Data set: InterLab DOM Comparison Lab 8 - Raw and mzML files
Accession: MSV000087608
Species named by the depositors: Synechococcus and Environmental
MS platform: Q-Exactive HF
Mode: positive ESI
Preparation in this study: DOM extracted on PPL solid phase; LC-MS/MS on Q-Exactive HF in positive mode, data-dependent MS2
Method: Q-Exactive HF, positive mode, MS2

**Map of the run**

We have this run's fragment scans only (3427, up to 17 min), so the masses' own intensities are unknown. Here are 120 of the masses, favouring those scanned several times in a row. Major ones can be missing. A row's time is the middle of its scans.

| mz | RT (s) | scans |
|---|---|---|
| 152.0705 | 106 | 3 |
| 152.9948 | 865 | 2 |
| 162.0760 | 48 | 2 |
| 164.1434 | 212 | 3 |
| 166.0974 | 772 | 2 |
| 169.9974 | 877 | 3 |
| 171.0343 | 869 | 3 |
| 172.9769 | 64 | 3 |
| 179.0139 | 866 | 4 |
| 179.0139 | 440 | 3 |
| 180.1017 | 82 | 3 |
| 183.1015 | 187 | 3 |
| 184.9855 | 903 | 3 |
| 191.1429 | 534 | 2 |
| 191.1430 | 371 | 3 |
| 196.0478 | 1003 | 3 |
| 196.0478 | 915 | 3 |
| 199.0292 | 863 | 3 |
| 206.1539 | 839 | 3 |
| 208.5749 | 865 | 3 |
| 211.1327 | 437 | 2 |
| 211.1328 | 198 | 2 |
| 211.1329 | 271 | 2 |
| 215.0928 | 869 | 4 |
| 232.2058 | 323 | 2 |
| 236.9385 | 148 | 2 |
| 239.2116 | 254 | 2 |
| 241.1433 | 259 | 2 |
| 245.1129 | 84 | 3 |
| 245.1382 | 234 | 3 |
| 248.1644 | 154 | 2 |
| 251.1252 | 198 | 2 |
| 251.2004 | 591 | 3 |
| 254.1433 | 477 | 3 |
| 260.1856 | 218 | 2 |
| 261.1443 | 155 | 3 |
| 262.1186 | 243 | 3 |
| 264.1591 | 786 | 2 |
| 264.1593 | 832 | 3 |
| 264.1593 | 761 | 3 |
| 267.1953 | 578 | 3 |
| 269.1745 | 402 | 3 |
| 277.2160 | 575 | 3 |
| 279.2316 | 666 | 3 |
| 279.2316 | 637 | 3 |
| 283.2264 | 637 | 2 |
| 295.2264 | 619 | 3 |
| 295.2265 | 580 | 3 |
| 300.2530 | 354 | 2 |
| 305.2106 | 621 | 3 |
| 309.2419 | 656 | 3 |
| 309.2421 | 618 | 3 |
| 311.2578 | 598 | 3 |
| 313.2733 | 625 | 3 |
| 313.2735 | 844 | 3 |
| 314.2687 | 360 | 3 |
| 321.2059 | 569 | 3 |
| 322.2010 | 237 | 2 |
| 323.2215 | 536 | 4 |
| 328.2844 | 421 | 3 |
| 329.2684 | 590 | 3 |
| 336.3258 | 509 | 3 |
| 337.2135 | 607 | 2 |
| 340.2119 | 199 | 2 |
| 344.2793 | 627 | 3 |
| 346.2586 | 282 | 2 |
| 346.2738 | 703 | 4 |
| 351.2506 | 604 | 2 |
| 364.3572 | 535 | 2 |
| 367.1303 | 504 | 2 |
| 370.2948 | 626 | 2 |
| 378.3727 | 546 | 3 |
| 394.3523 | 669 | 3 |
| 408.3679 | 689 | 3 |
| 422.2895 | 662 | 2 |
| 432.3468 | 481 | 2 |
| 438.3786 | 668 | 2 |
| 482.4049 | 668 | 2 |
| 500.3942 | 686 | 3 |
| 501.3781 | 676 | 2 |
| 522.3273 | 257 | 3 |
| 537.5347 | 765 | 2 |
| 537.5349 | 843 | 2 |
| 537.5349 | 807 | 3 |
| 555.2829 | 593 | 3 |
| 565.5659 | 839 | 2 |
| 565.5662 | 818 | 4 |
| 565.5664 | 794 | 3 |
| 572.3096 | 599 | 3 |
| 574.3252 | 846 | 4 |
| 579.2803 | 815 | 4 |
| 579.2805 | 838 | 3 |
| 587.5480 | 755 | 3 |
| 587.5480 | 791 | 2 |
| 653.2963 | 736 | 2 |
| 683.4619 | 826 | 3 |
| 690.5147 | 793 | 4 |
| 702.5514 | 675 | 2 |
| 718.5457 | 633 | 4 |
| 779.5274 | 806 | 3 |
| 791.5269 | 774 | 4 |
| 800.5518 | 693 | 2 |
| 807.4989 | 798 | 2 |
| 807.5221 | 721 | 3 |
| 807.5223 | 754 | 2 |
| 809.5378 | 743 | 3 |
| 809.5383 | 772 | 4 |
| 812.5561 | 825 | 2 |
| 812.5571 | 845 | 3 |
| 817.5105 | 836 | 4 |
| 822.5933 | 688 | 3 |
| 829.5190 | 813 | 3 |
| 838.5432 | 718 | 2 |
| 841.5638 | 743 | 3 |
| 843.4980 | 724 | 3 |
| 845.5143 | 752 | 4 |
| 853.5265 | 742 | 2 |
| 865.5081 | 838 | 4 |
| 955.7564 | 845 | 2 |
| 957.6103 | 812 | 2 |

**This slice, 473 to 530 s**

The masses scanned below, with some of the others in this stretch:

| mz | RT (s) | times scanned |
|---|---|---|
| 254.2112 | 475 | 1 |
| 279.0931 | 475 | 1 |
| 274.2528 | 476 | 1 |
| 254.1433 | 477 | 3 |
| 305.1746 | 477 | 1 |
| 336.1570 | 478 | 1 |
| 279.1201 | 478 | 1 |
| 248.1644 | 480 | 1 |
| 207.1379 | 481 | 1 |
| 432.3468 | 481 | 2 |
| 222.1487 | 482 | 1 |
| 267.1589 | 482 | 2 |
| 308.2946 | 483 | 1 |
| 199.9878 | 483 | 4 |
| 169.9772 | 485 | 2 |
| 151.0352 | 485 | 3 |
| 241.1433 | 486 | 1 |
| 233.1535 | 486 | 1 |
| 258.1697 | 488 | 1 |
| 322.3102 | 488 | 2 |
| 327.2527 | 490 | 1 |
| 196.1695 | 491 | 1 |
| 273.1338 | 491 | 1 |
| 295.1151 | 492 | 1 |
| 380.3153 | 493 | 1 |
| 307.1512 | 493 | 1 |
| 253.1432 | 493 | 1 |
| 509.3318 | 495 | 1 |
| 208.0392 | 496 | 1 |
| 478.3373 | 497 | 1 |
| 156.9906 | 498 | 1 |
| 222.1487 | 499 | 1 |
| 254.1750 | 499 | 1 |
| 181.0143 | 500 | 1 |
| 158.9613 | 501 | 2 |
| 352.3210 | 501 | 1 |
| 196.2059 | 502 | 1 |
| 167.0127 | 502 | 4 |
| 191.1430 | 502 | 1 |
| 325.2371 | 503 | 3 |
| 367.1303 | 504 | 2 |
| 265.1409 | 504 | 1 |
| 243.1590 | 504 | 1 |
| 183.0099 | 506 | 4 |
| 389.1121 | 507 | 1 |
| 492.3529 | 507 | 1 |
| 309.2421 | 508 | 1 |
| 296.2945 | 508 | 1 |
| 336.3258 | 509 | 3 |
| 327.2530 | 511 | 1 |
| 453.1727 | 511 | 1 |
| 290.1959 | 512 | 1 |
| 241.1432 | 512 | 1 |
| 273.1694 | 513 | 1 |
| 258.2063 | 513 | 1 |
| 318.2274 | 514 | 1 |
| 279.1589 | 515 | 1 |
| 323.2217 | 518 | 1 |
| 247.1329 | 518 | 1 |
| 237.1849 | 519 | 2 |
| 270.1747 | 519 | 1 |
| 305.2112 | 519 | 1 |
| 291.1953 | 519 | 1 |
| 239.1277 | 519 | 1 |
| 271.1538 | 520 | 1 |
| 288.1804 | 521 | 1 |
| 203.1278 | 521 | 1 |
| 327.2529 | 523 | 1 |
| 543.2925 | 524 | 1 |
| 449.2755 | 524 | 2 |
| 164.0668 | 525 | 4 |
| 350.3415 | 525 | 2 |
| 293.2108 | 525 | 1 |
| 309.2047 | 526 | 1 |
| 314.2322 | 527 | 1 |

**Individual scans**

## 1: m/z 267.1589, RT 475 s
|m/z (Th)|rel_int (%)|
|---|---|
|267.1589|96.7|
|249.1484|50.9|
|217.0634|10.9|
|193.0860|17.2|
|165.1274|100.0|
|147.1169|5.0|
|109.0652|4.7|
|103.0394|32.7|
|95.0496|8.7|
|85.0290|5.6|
Composition C15H23O4+; not identified further. Confidence 1.00.
Annotated peaks:
- 85.0290 C4H5O2+
- 95.0496 C6H7O+
- 103.0394 C4H7O3+
- 109.0652 C7H9O+
- 147.1169 C11H15+
- 165.1274 C11H17O+
- 193.0860 C11H13O3+ loss of C4H10O
- 249.1484 C15H21O3+ loss of H2O
- 267.1589 C15H23O4+ (precursor)

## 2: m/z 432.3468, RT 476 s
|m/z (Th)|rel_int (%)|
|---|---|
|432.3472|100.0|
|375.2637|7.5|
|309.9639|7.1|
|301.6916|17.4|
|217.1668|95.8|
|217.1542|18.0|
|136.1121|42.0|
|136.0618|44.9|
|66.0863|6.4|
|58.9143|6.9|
By mass alone: 136.1121 C9H14N+, 136.0618 C5H6N5+.

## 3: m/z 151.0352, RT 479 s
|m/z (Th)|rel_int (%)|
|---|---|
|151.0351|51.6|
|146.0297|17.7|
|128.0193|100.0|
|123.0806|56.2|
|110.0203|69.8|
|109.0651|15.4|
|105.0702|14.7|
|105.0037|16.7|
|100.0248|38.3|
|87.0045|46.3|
Not annotated.

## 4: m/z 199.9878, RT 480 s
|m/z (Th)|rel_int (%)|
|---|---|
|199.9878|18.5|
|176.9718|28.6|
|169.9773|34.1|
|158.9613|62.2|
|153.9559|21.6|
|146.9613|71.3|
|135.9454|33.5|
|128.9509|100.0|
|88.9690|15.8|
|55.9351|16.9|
Likely inorganic or metal-containing ion. Confidence 0.80.

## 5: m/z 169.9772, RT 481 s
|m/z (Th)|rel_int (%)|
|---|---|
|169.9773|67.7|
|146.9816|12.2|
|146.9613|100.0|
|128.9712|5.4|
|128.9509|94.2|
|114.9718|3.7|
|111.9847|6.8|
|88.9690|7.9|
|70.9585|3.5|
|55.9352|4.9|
Likely inorganic or metal-containing ion. Confidence 0.80.

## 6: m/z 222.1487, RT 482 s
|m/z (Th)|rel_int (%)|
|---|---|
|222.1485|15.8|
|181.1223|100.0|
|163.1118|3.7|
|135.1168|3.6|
Ion formula probably C13H20NO2+. Confidence 0.85.
Annotated peaks:
- 181.1223 C11H17O2+ loss of C2H3N
- 222.1485 C13H20NO2+ (precursor)

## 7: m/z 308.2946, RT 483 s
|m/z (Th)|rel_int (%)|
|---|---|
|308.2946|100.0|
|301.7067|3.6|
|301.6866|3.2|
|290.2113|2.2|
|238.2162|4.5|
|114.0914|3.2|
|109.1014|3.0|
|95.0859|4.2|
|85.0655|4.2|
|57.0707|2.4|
Ion formula probably C20H38NO+. Confidence 0.66.
Annotated peaks:
- 57.0707 C4H9+
- 85.0655 C5H9O+
- 95.0859 C7H11+
- 109.1014 C8H13+
- 114.0914 C6H12NO+
- 238.2162 C15H28NO+ loss of C5H10
- 308.2946 C20H38NO+ (precursor)

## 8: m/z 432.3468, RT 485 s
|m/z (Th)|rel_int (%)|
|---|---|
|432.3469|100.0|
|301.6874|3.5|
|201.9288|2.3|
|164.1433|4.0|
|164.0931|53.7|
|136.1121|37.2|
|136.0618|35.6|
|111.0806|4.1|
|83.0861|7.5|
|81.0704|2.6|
By mass alone: 164.1433 C11H18N+, 164.0931 C7H10N5+, 136.1121 C9H14N+, 136.0618 C5H6N5+, 111.0806 C7H11O+, 83.0861 C6H11+.

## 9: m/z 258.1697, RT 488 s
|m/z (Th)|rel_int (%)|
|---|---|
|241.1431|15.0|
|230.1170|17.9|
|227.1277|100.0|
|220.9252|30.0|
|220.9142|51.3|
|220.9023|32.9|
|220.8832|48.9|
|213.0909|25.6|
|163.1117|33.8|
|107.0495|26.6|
Composition C13H24NO4+; not identified further.

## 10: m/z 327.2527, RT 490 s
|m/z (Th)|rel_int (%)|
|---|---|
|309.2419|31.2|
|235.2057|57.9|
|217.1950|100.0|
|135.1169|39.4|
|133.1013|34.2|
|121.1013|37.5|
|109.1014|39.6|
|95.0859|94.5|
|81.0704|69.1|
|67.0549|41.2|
A weak lead: MG 16:2, C19H34O4, [M+H]+. Confidence 0.68.
Annotated peaks:
- 67.0549 C5H7+
- 81.0704 C6H9+
- 95.0859 C7H11+
- 109.1014 C8H13+
- 121.1013 C9H13+
- 133.1013 C10H13+
- 135.1169 C10H15+
- 217.1950 C16H25+
- 235.2057 C16H27O+ loss of C3H8O3

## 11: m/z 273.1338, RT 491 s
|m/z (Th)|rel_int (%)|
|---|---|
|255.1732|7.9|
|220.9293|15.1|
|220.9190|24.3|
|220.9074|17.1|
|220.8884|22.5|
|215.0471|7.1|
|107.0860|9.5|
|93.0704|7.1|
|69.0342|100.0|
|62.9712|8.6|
By mass alone: 107.0860 C8H11+, 93.0704 C7H9+.

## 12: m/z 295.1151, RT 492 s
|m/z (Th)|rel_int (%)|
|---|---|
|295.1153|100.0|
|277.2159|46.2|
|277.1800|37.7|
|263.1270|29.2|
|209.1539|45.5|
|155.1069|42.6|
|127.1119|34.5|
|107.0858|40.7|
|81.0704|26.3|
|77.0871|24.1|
Ion formula probably C13H20NaO6+. The call may need more than this one scan. Confidence 0.75.
Possible structures for C13H20O6 [M+Na]+ (probability):
- CCC1CC(=O)OC(C)CC(=O)OC(C)CC(=O)O1 0.11
- CC1CCC(=O)OC(C)CC(=O)OC(C)CC(=O)O1 (in silico) 0.07
- something else 0.82
Annotated peaks:
- 81.0704 C6H9+
- 107.0858 C8H11+
- 127.1119 C8H15O+
- 155.1069 C9H15O2+
- 295.1153 C13H20NaO6+ (precursor)

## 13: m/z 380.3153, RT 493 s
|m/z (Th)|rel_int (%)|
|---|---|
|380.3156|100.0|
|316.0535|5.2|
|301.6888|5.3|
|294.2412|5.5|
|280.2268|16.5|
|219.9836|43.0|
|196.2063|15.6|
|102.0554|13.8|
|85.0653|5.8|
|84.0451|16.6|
By mass alone: 102.0554 C4H8NO2+, 85.0653 C5H9O+.

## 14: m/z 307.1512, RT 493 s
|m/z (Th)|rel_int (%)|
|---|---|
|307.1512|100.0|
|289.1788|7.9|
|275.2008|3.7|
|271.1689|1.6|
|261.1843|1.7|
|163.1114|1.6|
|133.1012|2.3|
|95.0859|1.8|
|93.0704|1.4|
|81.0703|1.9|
Composition C15H24NaO5+; not identified further. This ion alone may not settle the call. Confidence 0.95.
Annotated peaks:
- 81.0703 C6H9+
- 93.0704 C7H9+
- 95.0859 C7H11+
- 133.1012 C10H13+
- 163.1114 C11H15O+
- 307.1512 C15H24NaO5+ (precursor)

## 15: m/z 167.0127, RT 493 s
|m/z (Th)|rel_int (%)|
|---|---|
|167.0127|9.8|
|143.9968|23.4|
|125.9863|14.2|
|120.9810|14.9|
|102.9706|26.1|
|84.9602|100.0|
Likely inorganic or metal-containing ion. Confidence 0.80.

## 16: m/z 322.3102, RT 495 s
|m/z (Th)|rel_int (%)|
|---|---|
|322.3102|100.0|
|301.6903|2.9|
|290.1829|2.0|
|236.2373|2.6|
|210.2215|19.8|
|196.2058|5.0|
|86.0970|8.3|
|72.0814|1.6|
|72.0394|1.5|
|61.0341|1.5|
Ion formula probably C21H40NO+. Confidence 0.89.
Annotated peaks:
- 72.0814 C4H10N+
- 86.0970 C5H12N+
- 196.2058 C13H26N+
- 210.2215 C14H28N+
- 236.2373 C16H30N+ loss of C5H10O
- 322.3102 C21H40NO+ (precursor)

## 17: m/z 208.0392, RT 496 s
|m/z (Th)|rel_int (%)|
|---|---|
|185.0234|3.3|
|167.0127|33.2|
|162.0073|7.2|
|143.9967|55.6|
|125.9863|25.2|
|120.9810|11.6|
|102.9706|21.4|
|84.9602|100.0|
Likely calcium adduct ion: CaC7H10N3O2+. Confidence 0.60.

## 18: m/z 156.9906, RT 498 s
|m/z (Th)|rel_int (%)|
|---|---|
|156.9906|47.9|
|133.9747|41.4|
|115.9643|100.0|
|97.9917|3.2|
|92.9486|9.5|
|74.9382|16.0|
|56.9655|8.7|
Likely inorganic or metal-containing ion. Confidence 0.80.

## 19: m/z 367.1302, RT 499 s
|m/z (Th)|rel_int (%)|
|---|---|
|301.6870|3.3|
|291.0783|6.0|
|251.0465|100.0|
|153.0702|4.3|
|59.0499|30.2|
Likely formula C18H23O6P ([M+H]+, ion C18H24O6P+). Confidence 0.96.
Annotated peaks:
- 59.0499 C3H7O+
- 153.0702 C12H9+
- 251.0465 C12H12O4P+
- 291.0783 C15H16O4P+ loss of C3H8O2

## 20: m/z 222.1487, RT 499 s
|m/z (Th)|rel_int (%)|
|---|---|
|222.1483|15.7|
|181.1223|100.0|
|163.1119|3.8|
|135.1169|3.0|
Ion formula probably C13H20NO2+. Confidence 0.85.
Annotated peaks:
- 181.1223 C11H17O2+ loss of C2H3N
- 222.1483 C13H20NO2+ (precursor)

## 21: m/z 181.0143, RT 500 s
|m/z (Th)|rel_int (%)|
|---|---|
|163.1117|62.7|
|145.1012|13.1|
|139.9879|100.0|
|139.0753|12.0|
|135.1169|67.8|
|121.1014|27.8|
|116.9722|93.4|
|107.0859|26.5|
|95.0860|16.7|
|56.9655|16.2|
Likely inorganic or metal-containing ion. A better scan would help confirm this. Confidence 0.78.

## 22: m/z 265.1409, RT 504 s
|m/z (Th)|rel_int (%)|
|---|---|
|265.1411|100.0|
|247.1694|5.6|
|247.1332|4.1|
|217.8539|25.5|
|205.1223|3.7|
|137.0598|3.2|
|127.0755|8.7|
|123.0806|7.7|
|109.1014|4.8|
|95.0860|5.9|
Likely formula C13H22O4 ([M+Na]+, ion C13H22NaO4+). This ion alone may not settle the call. Confidence 0.86.
Annotated peaks:
- 95.0860 C7H11+
- 109.1014 C8H13+
- 123.0806 C8H11O+
- 127.0755 C7H11O2+
- 137.0598 C8H9O2+
- 205.1223 C13H17O2+
- 265.1411 C13H22NaO4+ (precursor)

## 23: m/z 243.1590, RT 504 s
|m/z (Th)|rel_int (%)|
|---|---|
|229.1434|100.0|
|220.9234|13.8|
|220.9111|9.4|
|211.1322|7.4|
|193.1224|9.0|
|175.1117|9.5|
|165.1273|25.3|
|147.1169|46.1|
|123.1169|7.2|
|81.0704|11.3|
A weak lead: FA 12:2;O2 methyl ester, C13H22O4, [M+H]+. Confidence 0.53.
Annotated peaks:
- 81.0704 C6H9+
- 123.1169 C9H15+
- 147.1169 C11H15+
- 165.1273 C11H17O+ loss of C2H6O3
- 175.1117 C12H15O+
- 193.1224 C12H17O2+
- 229.1434 C12H21O4+ loss of CH2

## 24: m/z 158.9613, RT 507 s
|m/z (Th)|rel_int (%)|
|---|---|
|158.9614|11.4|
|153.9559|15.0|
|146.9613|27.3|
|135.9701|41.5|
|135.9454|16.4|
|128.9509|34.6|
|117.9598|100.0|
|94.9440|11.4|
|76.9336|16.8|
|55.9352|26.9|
Likely salt cluster ion. Confidence 0.80.

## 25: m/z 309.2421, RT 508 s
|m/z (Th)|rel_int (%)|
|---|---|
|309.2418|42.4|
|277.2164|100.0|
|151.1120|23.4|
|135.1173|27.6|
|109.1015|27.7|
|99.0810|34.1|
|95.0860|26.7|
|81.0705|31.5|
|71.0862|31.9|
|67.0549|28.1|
A weak lead: FA 18:3;O methyl ester, C19H32O3, [M+H]+. Confidence 0.61.
Annotated peaks:
- 67.0549 C5H7+
- 71.0862 C5H11+
- 81.0705 C6H9+
- 95.0860 C7H11+
- 99.0810 C6H11O+
- 109.1015 C8H13+
- 135.1173 C10H15+
- 151.1120 C10H15O+
- 277.2164 C18H29O2+ loss of CH4O
- 309.2418 C19H33O3+ (precursor)

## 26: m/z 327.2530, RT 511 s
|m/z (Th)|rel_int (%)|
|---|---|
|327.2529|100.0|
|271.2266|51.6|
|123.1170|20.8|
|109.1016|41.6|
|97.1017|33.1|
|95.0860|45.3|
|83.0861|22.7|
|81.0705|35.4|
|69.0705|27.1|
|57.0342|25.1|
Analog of MG 18:1; mass difference -30.0470, -C2H6. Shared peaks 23, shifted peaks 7. That gives C19H34O4 ([M+H]+). The formula is firmer than the structure.
Annotated peaks:
- 57.0342 C3H5O+
- 69.0705 C5H9+
- 81.0705 C6H9+
- 83.0861 C6H11+
- 95.0860 C7H11+
- 97.1017 C7H13+
- 109.1016 C8H13+
- 123.1170 C9H15+
- 327.2529 C19H35O4+ (precursor)

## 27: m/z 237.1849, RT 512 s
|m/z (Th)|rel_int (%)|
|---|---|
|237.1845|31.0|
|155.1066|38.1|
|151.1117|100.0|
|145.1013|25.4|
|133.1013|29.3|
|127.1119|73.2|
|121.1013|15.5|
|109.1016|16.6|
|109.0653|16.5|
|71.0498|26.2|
Composition C15H25O2+; not identified further. Confidence 1.00.
Annotated peaks:
- 71.0498 C4H7O+
- 109.0653 C7H9O+
- 109.1016 C8H13+
- 121.1013 C9H13+
- 127.1119 C8H15O+
- 133.1013 C10H13+
- 151.1117 C10H15O+ loss of C5H10O
- 155.1066 C9H15O2+ loss of C6H10
- 237.1845 C15H25O2+ (precursor)

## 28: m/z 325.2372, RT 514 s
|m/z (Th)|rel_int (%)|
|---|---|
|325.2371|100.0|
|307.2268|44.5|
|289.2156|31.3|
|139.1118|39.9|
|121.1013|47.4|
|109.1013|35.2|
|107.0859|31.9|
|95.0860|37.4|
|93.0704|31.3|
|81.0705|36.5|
Ion formula probably C19H33O4+. This ion alone may not settle the call. Confidence 0.86.
Annotated peaks:
- 81.0705 C6H9+
- 93.0704 C7H9+
- 95.0860 C7H11+
- 107.0859 C8H11+
- 109.1013 C8H13+
- 121.1013 C9H13+
- 139.1118 C9H15O+
- 307.2268 C19H31O3+ loss of H2O
- 325.2371 C19H33O4+ (precursor)

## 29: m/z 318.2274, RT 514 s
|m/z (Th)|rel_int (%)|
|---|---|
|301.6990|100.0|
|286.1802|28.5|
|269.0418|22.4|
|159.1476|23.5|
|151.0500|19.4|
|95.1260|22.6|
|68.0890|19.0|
Composition C16H32NO5+; not identified further. A better scan would help confirm this.

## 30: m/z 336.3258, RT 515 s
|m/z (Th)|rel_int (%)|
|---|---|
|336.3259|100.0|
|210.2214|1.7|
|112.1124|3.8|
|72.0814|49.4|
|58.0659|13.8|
Composition C22H42NO+; not identified further. Confidence 0.93.
Annotated peaks:
- 58.0659 C3H8N+
- 72.0814 C4H10N+
- 112.1124 C7H14N+
- 336.3259 C22H42NO+ (precursor)

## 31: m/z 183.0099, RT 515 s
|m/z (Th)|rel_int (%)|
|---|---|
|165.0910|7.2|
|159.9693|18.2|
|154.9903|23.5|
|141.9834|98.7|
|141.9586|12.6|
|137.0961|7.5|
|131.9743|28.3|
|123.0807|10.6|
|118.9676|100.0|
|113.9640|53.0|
Likely inorganic or metal-containing ion. Confidence 0.80.

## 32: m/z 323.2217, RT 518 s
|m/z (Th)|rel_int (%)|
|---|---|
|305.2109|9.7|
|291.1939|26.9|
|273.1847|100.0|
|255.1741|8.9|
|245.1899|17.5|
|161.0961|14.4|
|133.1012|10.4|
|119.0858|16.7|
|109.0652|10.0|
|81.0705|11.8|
Composition C19H31O4+; not identified further. Confidence 0.99.
Annotated peaks:
- 81.0705 C6H9+
- 109.0652 C7H9O+
- 119.0858 C9H11+
- 133.1012 C10H13+
- 161.0961 C11H13O+
- 245.1899 C17H25O+ loss of C2H6O3
- 255.1741 C18H23O+
- 273.1847 C18H25O2+
- 305.2109 C19H29O3+ loss of H2O

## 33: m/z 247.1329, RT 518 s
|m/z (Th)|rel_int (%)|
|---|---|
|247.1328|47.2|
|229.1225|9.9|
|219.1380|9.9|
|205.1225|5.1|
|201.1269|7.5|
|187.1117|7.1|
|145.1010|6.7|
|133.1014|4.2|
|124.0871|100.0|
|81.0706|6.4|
Ion formula probably C15H19O3+.

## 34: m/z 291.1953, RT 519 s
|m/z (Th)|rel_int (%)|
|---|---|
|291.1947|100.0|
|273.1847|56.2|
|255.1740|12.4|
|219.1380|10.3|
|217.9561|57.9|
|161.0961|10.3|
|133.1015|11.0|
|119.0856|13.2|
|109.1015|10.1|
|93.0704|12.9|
Composition C18H27O3+; not identified further. Confidence 1.00.
Annotated peaks:
- 93.0704 C7H9+
- 109.1015 C8H13+
- 119.0856 C9H11+
- 133.1015 C10H13+
- 161.0961 C11H13O+
- 219.1380 C14H19O2+ loss of C4H8O
- 255.1740 C18H23O+ loss of 2 H2O
- 273.1847 C18H25O2+ loss of H2O
- 291.1947 C18H27O3+ (precursor)

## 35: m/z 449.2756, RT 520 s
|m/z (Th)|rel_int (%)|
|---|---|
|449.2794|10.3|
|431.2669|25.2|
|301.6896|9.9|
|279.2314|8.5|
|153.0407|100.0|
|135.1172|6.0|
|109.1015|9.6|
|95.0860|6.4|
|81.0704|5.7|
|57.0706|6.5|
Precursor loses H2O to 431.2669. Ranked ion formulas (unconfirmed): C23H37N4O5+, score 0.66. The first would be C23H36N4O5 as [M+H]+. Under C23H37N4O5+: fragments: 431.2669 C23H35N4O4+, 153.0407 C5H5N4O2+, 135.1172 C10H15+, 109.1015 C8H13+, 95.0860 C7H11+, 81.0704 C6H9+, 57.0706 C4H9+.

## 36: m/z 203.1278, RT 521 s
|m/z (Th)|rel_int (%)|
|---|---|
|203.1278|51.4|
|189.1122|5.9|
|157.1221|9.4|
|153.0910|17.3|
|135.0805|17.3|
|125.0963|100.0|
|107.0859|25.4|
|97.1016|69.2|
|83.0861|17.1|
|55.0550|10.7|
[M+H]+ of C10H18O4; a weak lead is COC(=O)CCCCCCCC(=O)O or something close to it. Confidence 0.52.
Possible structures for C10H18O4 [M+H]+ (probability):
- COC(=O)CCCCCCCC(=O)O 0.39
- Sebacic acid, O=C(O)CCCCCCCCC(=O)O 0.09
- something else 0.52
Annotated peaks:
- 55.0550 C4H7+
- 83.0861 C6H11+
- 97.1016 C7H13+
- 107.0859 C8H11+
- 125.0963 C8H13O+ loss of C2H6O3
- 135.0805 C9H11O+
- 153.0910 C9H13O2+
- 157.1221 C9H17O2+ loss of CH2O2
- 189.1122 C9H17O4+ loss of CH2
- 203.1278 C10H19O4+ (precursor)

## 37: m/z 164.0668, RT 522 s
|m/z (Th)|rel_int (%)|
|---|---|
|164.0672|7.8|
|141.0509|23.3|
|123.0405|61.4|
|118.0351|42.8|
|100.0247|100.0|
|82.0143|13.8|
Likely magnesium adduct ion: MgC6H10N3O+. Confidence 0.56.

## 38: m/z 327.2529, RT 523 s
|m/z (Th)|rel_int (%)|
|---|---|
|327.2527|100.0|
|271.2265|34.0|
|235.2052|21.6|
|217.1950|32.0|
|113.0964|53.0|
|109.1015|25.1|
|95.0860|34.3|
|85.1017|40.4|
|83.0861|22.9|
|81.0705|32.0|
Composition C19H35O4+; not identified further. Confidence 0.99.
Annotated peaks:
- 81.0705 C6H9+
- 83.0861 C6H11+
- 85.1017 C6H13+
- 95.0860 C7H11+
- 109.1015 C8H13+
- 113.0964 C7H13O+
- 217.1950 C16H25+
- 235.2052 C16H27O+ loss of C3H8O3
- 271.2265 C16H31O3+ loss of C3H4O
- 327.2527 C19H35O4+ (precursor)

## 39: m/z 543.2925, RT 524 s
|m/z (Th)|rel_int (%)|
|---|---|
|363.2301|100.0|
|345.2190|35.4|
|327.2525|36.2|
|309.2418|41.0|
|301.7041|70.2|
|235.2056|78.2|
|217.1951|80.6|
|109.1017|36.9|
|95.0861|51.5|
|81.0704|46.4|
Precursor loses C6H12O6 to 363.2301. By mass alone: 109.1017 C8H13+, 95.0861 C7H11+, 81.0704 C6H9+.

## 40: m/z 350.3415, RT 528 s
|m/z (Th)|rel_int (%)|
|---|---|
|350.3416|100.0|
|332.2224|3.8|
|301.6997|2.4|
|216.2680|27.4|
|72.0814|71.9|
Ion formula probably C23H44NO+. A better scan would help confirm this. Confidence 0.78.
Annotated peaks:
- 72.0814 C4H10N+
- 350.3416 C23H44NO+ (precursor)

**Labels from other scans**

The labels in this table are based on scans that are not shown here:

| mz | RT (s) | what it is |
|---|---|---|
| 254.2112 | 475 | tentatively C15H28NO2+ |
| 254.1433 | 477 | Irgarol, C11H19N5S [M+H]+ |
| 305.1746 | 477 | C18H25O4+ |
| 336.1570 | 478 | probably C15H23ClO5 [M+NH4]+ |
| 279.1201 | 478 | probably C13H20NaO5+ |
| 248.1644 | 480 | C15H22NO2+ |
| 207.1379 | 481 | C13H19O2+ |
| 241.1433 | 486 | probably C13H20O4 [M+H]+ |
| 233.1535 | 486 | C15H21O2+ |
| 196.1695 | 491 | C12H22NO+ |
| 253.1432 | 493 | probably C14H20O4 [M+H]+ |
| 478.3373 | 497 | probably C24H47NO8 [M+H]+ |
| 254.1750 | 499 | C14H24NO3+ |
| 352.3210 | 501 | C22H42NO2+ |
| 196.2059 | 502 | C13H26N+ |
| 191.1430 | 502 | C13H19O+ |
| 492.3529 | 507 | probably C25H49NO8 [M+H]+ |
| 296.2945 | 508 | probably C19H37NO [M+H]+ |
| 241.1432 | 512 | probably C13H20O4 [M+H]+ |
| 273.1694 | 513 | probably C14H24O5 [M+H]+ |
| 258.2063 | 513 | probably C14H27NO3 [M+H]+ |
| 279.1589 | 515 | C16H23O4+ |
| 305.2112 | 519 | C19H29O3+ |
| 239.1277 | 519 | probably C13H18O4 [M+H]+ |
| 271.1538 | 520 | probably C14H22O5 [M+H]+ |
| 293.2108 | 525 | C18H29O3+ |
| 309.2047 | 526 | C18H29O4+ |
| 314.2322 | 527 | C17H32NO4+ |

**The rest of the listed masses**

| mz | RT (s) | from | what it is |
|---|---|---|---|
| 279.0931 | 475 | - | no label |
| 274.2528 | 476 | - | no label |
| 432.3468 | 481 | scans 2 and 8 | no label |
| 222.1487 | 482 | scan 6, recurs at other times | tentatively C13H20NO2+ (perhaps background, or a peak's tail) |
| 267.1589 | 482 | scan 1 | C15H23O4+ |
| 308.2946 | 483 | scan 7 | tentatively C20H38NO+ |
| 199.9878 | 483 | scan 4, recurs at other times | probably an inorganic or metal-containing ion (perhaps background, or a peak's tail) |
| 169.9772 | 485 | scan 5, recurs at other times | probably an inorganic or metal-containing ion (perhaps background, or a peak's tail) |
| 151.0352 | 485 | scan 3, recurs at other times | no label (perhaps background, or a peak's tail) |
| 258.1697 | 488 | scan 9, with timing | probably [M+NH4]+ of the molecule that gives 241.1433 (C13H20O4) |
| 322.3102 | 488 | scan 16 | tentatively C21H40NO+ |
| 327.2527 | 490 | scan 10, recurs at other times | tentatively MG 16:2, C19H34O4 [M+H]+ (perhaps background, or a peak's tail) |
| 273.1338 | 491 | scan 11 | no label |
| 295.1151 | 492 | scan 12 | tentatively C13H20NaO6+ |
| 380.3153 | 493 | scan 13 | no label |
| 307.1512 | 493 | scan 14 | probably C15H24NaO5+ |
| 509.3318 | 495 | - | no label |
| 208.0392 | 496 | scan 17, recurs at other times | probably a calcium adduct ion (perhaps background, or a peak's tail) |
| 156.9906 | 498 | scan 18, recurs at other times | probably an inorganic or metal-containing ion (perhaps background, or a peak's tail) |
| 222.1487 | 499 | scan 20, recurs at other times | tentatively C13H20NO2+ (perhaps background, or a peak's tail) |
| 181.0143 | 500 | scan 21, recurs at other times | probably an inorganic or metal-containing ion (perhaps background, or a peak's tail) |
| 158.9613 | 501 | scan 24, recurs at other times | probably a salt cluster ion (perhaps background, or a peak's tail) |
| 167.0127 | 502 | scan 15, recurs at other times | probably an inorganic or metal-containing ion (perhaps background, or a peak's tail) |
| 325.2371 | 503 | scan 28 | tentatively C19H33O4+ |
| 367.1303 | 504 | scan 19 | probably C18H23O6P [M+H]+ |
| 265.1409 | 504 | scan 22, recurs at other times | probably C13H22O4 [M+Na]+ (perhaps background, or a peak's tail) |
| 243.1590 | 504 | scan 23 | tentatively FA 12:2;O2 methyl ester, C13H22O4 [M+H]+ |
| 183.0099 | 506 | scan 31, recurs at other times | probably an inorganic or metal-containing ion (perhaps background, or a peak's tail) |
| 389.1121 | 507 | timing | probably [M+Na]+ of the molecule that gives 367.1303 (C18H23O6P) |
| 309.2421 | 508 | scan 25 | tentatively FA 18:3;O methyl ester, C19H32O3 [M+H]+ |
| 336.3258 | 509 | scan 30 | C22H42NO+ |
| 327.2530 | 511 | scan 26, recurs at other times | probably C19H34O4 [M+H]+ (perhaps background, or a peak's tail) |
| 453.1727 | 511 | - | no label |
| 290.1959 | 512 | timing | probably [M+NH4]+ of the molecule that gives 273.1694 (C14H24O5) |
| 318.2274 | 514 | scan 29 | probably C16H32NO5+ |
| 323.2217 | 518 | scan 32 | C19H31O4+ |
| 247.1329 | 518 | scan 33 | tentatively C15H19O3+ |
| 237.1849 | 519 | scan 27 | C15H25O2+ |
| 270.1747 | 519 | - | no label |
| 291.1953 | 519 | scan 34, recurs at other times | C18H27O3+ (perhaps background, or a peak's tail) |
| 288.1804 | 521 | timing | probably [M+NH4]+ of the molecule that gives 271.1538 (C14H22O5) |
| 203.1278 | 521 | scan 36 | tentatively COC(=O)CCCCCCCC(=O)O or an isomer, C10H18O4 [M+H]+ |
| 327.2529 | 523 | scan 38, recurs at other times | C19H35O4+ (perhaps background, or a peak's tail) |
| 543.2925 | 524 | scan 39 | no label |
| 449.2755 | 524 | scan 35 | no label |
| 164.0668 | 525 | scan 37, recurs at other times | probably a magnesium adduct ion (perhaps background, or a peak's tail) |
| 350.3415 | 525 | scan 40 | tentatively C23H44NO+ |

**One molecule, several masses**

- At 486 s, 2 masses probably come from one molecule, C13H20O4: 241.1433 [M+H]+ and 258.1697 [M+NH4]+.
- At 504 s, 2 masses probably come from one molecule, C18H23O6P: 367.1303 [M+H]+ and 389.1121 [M+Na]+.
- At 513 s, 2 masses probably come from one molecule, C14H24O5: 273.1694 [M+H]+ and 290.1959 [M+NH4]+.
- At 520 s, 2 masses probably come from one molecule, C14H22O5: 271.1538 [M+H]+ and 288.1804 [M+NH4]+.